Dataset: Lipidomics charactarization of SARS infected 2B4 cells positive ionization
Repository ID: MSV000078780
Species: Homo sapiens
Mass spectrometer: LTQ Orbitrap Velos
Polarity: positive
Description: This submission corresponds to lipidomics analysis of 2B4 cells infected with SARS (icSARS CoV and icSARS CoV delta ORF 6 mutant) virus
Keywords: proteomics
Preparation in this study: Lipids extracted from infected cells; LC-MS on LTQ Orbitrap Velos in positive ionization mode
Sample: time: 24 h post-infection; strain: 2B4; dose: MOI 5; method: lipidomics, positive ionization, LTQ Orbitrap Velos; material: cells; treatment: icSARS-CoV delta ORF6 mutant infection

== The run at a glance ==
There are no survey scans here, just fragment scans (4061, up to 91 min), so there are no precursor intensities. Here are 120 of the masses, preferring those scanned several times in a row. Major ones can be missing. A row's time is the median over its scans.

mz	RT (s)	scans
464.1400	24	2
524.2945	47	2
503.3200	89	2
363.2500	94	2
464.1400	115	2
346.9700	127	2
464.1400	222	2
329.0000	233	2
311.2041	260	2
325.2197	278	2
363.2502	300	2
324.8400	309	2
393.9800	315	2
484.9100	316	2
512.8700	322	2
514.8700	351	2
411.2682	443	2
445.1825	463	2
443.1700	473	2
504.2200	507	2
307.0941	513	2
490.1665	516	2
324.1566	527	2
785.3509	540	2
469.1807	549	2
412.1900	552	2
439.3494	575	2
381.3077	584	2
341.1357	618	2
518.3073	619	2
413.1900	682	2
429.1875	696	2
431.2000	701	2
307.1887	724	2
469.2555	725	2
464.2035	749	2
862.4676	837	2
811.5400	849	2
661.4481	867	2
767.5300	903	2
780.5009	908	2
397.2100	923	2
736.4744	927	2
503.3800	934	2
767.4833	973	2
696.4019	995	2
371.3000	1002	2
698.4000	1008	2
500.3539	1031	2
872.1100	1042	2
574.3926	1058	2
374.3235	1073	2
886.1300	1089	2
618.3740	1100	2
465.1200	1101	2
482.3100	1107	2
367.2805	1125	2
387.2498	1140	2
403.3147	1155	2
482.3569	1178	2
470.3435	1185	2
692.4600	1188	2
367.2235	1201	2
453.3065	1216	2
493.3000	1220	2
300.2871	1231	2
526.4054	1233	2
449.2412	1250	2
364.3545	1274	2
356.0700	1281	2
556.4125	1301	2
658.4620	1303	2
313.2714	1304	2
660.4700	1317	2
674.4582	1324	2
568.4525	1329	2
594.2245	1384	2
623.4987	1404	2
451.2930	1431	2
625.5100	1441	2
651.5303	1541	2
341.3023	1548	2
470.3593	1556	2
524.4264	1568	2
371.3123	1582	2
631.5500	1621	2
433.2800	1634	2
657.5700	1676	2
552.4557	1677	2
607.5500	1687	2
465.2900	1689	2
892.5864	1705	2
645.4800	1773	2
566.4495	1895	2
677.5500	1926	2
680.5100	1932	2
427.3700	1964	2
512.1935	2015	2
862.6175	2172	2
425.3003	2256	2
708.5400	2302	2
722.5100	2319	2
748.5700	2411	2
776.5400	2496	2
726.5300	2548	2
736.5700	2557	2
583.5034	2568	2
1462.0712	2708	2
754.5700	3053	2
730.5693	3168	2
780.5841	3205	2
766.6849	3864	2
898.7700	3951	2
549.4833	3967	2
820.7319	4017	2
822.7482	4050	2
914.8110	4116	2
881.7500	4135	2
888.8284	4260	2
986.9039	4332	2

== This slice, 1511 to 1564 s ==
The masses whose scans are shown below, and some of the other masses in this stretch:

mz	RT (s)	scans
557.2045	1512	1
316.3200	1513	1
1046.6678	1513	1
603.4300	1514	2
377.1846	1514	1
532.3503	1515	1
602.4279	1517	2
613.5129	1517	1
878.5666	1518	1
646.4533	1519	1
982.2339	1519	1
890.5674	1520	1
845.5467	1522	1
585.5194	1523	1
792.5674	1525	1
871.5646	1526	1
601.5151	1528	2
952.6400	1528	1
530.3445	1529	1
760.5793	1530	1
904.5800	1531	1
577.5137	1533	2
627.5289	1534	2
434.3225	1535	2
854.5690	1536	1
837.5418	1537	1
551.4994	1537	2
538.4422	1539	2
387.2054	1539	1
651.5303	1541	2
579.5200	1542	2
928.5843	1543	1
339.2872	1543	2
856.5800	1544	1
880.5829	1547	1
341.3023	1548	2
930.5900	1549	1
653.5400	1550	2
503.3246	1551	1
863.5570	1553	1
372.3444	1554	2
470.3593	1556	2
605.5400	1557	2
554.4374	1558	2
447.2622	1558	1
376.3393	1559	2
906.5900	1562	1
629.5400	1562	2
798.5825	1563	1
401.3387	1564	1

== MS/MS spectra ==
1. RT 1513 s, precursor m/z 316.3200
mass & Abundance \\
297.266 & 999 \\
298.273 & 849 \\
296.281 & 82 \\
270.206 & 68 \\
Ion formula probably C19H42NO2+. This scan alone may not settle the call.

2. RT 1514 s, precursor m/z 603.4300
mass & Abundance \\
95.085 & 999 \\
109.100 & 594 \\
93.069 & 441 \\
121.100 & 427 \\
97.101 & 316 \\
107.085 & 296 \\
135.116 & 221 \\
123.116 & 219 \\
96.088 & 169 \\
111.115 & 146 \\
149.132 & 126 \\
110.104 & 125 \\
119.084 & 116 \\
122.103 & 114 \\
Fragments with one fitting formula: 149.132 C11H17+, 135.116 C10H15+, 123.116 C9H15+, 121.100 C9H13+, 119.084 C9H11+, 111.115 C8H15+, 109.100 C8H13+, 107.085 C8H11+, 97.101 C7H13+, 95.085 C7H11+, 93.069 C7H9+.

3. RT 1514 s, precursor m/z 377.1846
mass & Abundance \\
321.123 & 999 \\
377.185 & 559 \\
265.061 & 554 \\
Ion formula probably C21H30O4P+. Likely class: Organic phosphoric acids and derivatives.
Chance of each structure for C21H29O4P [M+H]+:
  bis(4-tert-butylphenyl) methyl phosphate, COP(=O)(Oc1ccc(C(C)(C)C)cc1)Oc1ccc(C(C)(C)C)cc1 (0.21)
  bis(2-tert-butylphenyl) methyl phosphate, COP(=O)(Oc1ccccc1C(C)(C)C)Oc1ccccc1C(C)(C)C (0.04)
  none of these (0.75)
Peak assignments:
  265.061 = C13H14O4P+
  321.123 = C17H22O4P+ loss of C4H8
  377.185 = C21H30O4P+ (precursor)

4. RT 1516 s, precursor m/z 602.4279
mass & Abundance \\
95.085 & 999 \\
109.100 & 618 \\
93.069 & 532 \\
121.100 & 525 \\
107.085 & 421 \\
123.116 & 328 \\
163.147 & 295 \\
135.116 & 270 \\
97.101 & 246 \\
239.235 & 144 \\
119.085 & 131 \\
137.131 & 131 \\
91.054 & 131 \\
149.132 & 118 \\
Candidate ion formulas, none certain: C36H61NO4P+ 0.17. Fragments with one fitting formula: 163.147 C12H19+, 149.132 C11H17+, 137.131 C10H17+, 135.116 C10H15+, 123.116 C9H15+, 121.100 C9H13+, 119.085 C9H11+, 109.100 C8H13+, 107.085 C8H11+, 97.101 C7H13+, 95.085 C7H11+, 93.069 C7H9+, 91.054 C7H7+.

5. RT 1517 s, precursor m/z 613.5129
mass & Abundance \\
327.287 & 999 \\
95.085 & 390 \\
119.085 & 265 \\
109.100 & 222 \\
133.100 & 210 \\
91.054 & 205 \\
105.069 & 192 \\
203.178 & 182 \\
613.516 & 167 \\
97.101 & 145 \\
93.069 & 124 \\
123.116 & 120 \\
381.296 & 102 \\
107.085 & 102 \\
Ion formula probably C40H69O4+.
Peak assignments:
  91.054 = C7H7+
  93.069 = C7H9+
  95.085 = C7H11+
  97.101 = C7H13+
  105.069 = C8H9+
  107.085 = C8H11+
  109.100 = C8H13+
  119.085 = C9H11+
  123.116 = C9H15+
  133.100 = C10H13+
  203.178 = C15H23+
  327.287 = C20H39O3+
  381.296 = C23H41O4+
  613.516 = C40H69O4+ (precursor)

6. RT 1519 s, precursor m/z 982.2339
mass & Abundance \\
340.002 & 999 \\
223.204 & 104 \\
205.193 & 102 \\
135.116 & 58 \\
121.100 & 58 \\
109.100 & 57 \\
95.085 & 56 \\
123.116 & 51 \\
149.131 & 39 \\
Fragments with one fitting formula: 135.116 C10H15+, 123.116 C9H15+, 121.100 C9H13+, 109.100 C8H13+, 95.085 C7H11+.

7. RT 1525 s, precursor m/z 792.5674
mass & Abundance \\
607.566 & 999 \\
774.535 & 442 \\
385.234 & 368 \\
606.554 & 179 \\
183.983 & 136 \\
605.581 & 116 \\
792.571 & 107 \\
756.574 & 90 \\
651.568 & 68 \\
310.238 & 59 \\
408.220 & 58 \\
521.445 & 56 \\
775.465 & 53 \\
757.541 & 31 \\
Composition C42H83NO10P+; not identified further.

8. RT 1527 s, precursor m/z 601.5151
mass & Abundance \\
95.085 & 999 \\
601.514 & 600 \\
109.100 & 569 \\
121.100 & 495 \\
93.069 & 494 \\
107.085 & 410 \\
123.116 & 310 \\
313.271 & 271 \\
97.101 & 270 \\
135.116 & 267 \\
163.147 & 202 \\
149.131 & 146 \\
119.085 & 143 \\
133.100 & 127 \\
C39H69O4+; most likely C39H70O5 as [M+H-H2O]+. No structure assigned.
Peak assignments:
  93.069 = C7H9+
  95.085 = C7H11+
  97.101 = C7H13+
  107.085 = C8H11+
  109.100 = C8H13+
  119.085 = C9H11+
  121.100 = C9H13+
  123.116 = C9H15+
  133.100 = C10H13+
  135.116 = C10H15+
  149.131 = C11H17+
  163.147 = C12H19+
  313.271 = C19H37O3+
  601.514 = C39H69O4+ (precursor)

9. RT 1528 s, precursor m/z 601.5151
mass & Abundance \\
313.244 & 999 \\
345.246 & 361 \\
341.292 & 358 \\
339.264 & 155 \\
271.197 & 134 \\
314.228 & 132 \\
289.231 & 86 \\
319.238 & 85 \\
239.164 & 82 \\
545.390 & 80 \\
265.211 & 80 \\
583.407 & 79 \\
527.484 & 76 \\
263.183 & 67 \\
Ion formula probably C39H69O4+. This scan alone may not settle the call. Much of the strong signal is not assigned to this ion.

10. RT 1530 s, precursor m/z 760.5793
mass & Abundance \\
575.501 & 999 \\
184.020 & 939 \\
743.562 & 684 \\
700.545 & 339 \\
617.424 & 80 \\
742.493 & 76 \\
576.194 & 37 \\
Composition C42H83NO8P+; not identified further. This scan alone may not settle the call.

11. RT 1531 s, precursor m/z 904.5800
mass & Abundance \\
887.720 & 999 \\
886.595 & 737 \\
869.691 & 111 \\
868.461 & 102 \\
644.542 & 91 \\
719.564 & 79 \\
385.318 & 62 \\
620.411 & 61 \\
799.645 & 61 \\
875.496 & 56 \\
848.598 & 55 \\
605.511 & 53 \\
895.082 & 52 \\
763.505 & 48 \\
Ion formula probably C47H87NO13P+. This scan alone may not settle the call. Much of the strong signal is not assigned to this ion.

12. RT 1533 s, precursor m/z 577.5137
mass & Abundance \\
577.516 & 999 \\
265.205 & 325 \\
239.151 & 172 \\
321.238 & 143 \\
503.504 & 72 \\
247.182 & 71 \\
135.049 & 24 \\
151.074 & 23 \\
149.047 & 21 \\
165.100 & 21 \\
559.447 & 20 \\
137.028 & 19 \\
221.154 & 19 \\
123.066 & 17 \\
Composition C37H69O4+; not identified further. This scan alone may not settle the call.

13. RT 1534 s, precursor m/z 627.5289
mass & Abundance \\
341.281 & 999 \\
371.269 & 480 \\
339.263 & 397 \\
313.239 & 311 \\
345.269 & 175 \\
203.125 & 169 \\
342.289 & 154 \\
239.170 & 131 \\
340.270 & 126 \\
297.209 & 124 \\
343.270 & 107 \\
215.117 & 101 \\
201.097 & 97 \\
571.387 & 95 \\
Composition C41H71O4+; not identified further. This scan alone may not settle the call.

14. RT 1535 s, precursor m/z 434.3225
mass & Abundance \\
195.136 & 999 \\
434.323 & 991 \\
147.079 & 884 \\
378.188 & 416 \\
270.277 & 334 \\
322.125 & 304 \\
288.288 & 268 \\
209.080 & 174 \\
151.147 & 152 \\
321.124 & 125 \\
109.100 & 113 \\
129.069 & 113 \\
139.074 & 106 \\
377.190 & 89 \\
Fragments with one fitting formula: 151.147 C11H19+, 129.069 C10H9+, 109.100 C8H13+.

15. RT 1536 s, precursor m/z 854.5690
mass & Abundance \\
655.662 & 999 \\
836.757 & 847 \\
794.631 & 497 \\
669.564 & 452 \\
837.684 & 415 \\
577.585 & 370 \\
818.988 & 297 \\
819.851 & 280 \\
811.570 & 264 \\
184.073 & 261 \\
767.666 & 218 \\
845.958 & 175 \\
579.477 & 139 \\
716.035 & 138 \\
Ion formula probably C43H85NO13P+. This scan alone may not settle the call. Much of the strong signal is not assigned to this ion.

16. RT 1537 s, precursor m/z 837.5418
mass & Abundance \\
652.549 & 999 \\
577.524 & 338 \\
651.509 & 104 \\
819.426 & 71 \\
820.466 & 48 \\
Probably PI 34:1, C43H81O13P, as [M+H]+. This ion alone may not settle the call.

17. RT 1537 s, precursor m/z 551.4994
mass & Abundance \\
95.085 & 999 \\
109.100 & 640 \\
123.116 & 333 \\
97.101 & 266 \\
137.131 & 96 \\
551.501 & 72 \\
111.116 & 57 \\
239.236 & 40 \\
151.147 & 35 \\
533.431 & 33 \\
Composition C35H67O4+; not identified further.
Peak assignments:
  95.085 = C7H11+
  97.101 = C7H13+
  109.100 = C8H13+
  111.116 = C8H15+
  123.116 = C9H15+
  137.131 = C10H17+
  551.501 = C35H67O4+ (precursor)

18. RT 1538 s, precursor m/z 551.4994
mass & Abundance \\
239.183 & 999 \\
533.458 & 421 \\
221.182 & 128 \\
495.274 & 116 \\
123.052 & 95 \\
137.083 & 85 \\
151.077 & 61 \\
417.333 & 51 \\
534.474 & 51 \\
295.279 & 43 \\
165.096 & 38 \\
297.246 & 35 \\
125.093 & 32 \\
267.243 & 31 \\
Composition C35H67O4+; not identified further. This scan alone may not settle the call.

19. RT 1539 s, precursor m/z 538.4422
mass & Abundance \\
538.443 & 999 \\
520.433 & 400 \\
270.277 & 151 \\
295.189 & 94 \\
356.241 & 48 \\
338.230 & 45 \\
Ion formula probably C32H60NO5+.
Peak assignments:
  270.277 = C17H36NO+
  295.189 = C17H27O4+
  338.230 = C19H32NO4+
  356.241 = C19H34NO5+
  520.433 = C32H58NO4+ loss of H2O
  538.443 = C32H60NO5+ (precursor)

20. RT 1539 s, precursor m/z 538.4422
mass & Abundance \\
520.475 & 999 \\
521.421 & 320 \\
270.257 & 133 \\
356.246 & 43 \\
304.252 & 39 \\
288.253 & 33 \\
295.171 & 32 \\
Ion formula probably C32H60NO5+. This scan alone may not settle the call.

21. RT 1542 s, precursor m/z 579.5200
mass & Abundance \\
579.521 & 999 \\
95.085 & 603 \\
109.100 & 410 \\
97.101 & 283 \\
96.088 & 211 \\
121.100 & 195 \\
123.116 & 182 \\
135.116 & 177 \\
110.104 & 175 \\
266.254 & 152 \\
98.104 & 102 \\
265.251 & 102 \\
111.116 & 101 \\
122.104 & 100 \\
Fragments with one fitting formula: 135.116 C10H15+, 123.116 C9H15+, 121.100 C9H13+, 111.116 C8H15+, 109.100 C8H13+, 97.101 C7H13+, 95.085 C7H11+.

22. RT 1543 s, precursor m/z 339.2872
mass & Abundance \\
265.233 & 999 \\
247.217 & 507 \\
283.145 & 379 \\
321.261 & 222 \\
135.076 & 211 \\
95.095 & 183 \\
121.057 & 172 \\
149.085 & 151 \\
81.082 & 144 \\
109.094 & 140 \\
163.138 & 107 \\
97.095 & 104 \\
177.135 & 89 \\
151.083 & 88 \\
Ion formula probably C21H39O3+. This scan alone may not settle the call. Much of the strong signal is not assigned to this ion.

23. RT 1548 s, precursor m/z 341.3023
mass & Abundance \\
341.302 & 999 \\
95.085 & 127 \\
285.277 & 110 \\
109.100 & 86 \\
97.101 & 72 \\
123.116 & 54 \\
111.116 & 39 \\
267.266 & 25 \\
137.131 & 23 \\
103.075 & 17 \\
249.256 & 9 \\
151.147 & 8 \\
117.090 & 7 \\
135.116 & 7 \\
Composition C21H41O3+; not identified further. Likely class: Glycerolipids.
Peak assignments:
  95.085 = C7H11+
  97.101 = C7H13+
  103.075 = C5H11O2+
  109.100 = C8H13+
  111.116 = C8H15+
  117.090 = C6H13O2+
  123.116 = C9H15+
  135.116 = C10H15+
  137.131 = C10H17+
  151.147 = C11H19+
  249.256 = C18H33+ loss of C3H8O3
  267.266 = C18H35O+ loss of C3H6O2
  285.277 = C18H37O2+ loss of C3H4O
  341.302 = C21H41O3+ (precursor)

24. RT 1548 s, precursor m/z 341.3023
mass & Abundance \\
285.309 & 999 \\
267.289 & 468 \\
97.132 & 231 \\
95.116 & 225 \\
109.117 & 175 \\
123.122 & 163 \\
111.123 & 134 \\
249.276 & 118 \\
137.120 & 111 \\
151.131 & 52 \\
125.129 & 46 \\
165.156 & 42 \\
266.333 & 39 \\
Composition C21H41O3+; not identified further. This scan alone may not settle the call. Much of the strong signal is not assigned to this ion.

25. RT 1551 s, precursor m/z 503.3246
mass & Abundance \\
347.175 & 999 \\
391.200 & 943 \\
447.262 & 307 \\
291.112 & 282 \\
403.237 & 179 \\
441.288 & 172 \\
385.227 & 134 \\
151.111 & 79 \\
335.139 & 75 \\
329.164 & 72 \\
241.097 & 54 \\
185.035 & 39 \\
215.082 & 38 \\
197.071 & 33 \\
C30H48O4P+; most likely C30H47O4P as [M+H]+. No structure assigned.
Chance of each structure for C30H47O4P [M+H]+:
  bis(2,4-ditert-butylphenyl) 2-hydroxyethyl phosphite, CC(C)(C)c1ccc(OP(OCCO)Oc2ccc(C(C)(C)C)cc2C(C)(C)C)c(C(C)(C)C)c1 (0.42)
  none of these (0.58)
Peak assignments:
  151.111 = C10H15O+
  241.097 = C12H18O3P+
  291.112 = C16H20O3P+
  335.139 = C18H24O4P+
  347.175 = C20H28O3P+
  391.200 = C22H32O4P+
  403.237 = C24H36O3P+
  447.262 = C26H40O4P+ loss of C4H8

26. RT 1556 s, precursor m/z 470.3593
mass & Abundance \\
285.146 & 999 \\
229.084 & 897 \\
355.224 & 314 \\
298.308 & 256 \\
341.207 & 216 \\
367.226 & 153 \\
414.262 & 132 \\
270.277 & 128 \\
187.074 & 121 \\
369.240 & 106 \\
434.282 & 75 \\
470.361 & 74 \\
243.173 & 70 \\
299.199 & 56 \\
Composition C30H48NO3+; not identified further. This scan alone may not settle the call.
Peak assignments:
  187.074 = C12H11O2+
  229.084 = C14H13O3+
  243.173 = C17H23O+
  270.277 = C17H36NO+
  285.146 = C18H21O3+
  298.308 = C19H40NO+
  299.199 = C20H27O2+
  341.207 = C22H29O3+
  355.224 = C23H31O3+
  369.240 = C24H33O3+
  470.361 = C30H48NO3+ (precursor)

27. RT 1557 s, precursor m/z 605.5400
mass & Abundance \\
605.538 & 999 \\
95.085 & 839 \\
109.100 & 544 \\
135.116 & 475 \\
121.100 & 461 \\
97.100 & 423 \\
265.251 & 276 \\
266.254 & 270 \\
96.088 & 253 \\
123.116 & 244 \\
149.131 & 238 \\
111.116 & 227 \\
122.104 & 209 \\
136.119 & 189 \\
Fragments with one fitting formula: 149.131 C11H17+, 135.116 C10H15+, 123.116 C9H15+, 121.100 C9H13+, 111.116 C8H15+, 109.100 C8H13+, 97.100 C7H13+, 95.085 C7H11+.

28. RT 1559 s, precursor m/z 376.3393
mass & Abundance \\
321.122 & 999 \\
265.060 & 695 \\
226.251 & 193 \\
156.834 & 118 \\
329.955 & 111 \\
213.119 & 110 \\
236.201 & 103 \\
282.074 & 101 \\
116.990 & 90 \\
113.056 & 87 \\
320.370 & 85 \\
Ion formula probably C21H46NO4+. This scan alone may not settle the call. Much of the strong signal is not assigned to this ion.

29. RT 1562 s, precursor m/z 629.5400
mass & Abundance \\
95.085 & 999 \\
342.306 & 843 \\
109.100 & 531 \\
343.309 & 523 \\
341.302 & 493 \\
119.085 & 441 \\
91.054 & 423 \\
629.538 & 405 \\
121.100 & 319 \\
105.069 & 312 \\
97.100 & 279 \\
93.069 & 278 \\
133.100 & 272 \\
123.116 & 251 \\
Fragments with one fitting formula: 133.100 C10H13+, 123.116 C9H15+, 121.100 C9H13+, 119.085 C9H11+, 109.100 C8H13+, 105.069 C8H9+, 97.100 C7H13+, 95.085 C7H11+, 93.069 C7H9+, 91.054 C7H7+. Possible markers: 91.054 (benzyl or tropylium).

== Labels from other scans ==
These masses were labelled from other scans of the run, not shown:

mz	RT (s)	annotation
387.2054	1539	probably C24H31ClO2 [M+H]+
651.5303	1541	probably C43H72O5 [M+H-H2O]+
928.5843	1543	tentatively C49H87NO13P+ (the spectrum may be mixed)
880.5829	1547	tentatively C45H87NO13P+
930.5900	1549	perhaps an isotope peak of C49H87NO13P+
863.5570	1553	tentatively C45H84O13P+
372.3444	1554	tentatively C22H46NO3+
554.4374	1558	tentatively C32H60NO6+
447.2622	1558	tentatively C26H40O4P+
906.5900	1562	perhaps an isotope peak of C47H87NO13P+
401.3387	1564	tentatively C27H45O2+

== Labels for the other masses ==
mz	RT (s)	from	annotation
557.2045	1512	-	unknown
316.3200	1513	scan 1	tentatively C19H42NO2+
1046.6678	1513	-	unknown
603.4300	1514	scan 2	unknown
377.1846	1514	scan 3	tentatively C21H30O4P+
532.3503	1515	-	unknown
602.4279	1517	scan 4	unknown
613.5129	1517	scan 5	tentatively C40H69O4+
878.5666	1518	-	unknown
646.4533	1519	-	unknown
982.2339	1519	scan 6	unknown
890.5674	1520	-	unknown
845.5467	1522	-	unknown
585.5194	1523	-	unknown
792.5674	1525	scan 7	probably C42H83NO10P+
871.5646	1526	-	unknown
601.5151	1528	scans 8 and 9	probably C39H70O5 [M+H-H2O]+
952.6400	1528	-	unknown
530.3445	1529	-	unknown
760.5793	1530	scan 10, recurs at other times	probably C42H83NO8P+ (perhaps background, or a peak's tail)
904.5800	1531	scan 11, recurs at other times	tentatively C47H87NO13P+ (the spectrum may be mixed) (perhaps background, or a peak's tail)
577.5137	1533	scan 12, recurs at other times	probably C37H69O4+ (perhaps background, or a peak's tail)
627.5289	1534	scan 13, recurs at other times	probably C41H71O4+ (perhaps background, or a peak's tail)
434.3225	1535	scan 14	unknown
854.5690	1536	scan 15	tentatively C43H85NO13P+ (the spectrum may be mixed)
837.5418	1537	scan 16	likely PI 34:1, C43H81O13P [M+H]+
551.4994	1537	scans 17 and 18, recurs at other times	C35H67O4+ (perhaps background, or a peak's tail)
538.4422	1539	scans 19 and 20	tentatively C32H60NO5+
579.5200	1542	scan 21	unknown
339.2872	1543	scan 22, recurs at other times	tentatively C21H39O3+ (the spectrum may be mixed) (perhaps background, or a peak's tail)
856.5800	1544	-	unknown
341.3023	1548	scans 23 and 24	C21H41O3+
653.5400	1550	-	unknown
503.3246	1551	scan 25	probably C30H47O4P [M+H]+
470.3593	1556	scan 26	probably C30H48NO3+
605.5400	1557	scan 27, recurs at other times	unknown (perhaps background, or a peak's tail)
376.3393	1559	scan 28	tentatively C21H46NO4+ (the spectrum may be mixed)
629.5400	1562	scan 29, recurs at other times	unknown (perhaps background, or a peak's tail)
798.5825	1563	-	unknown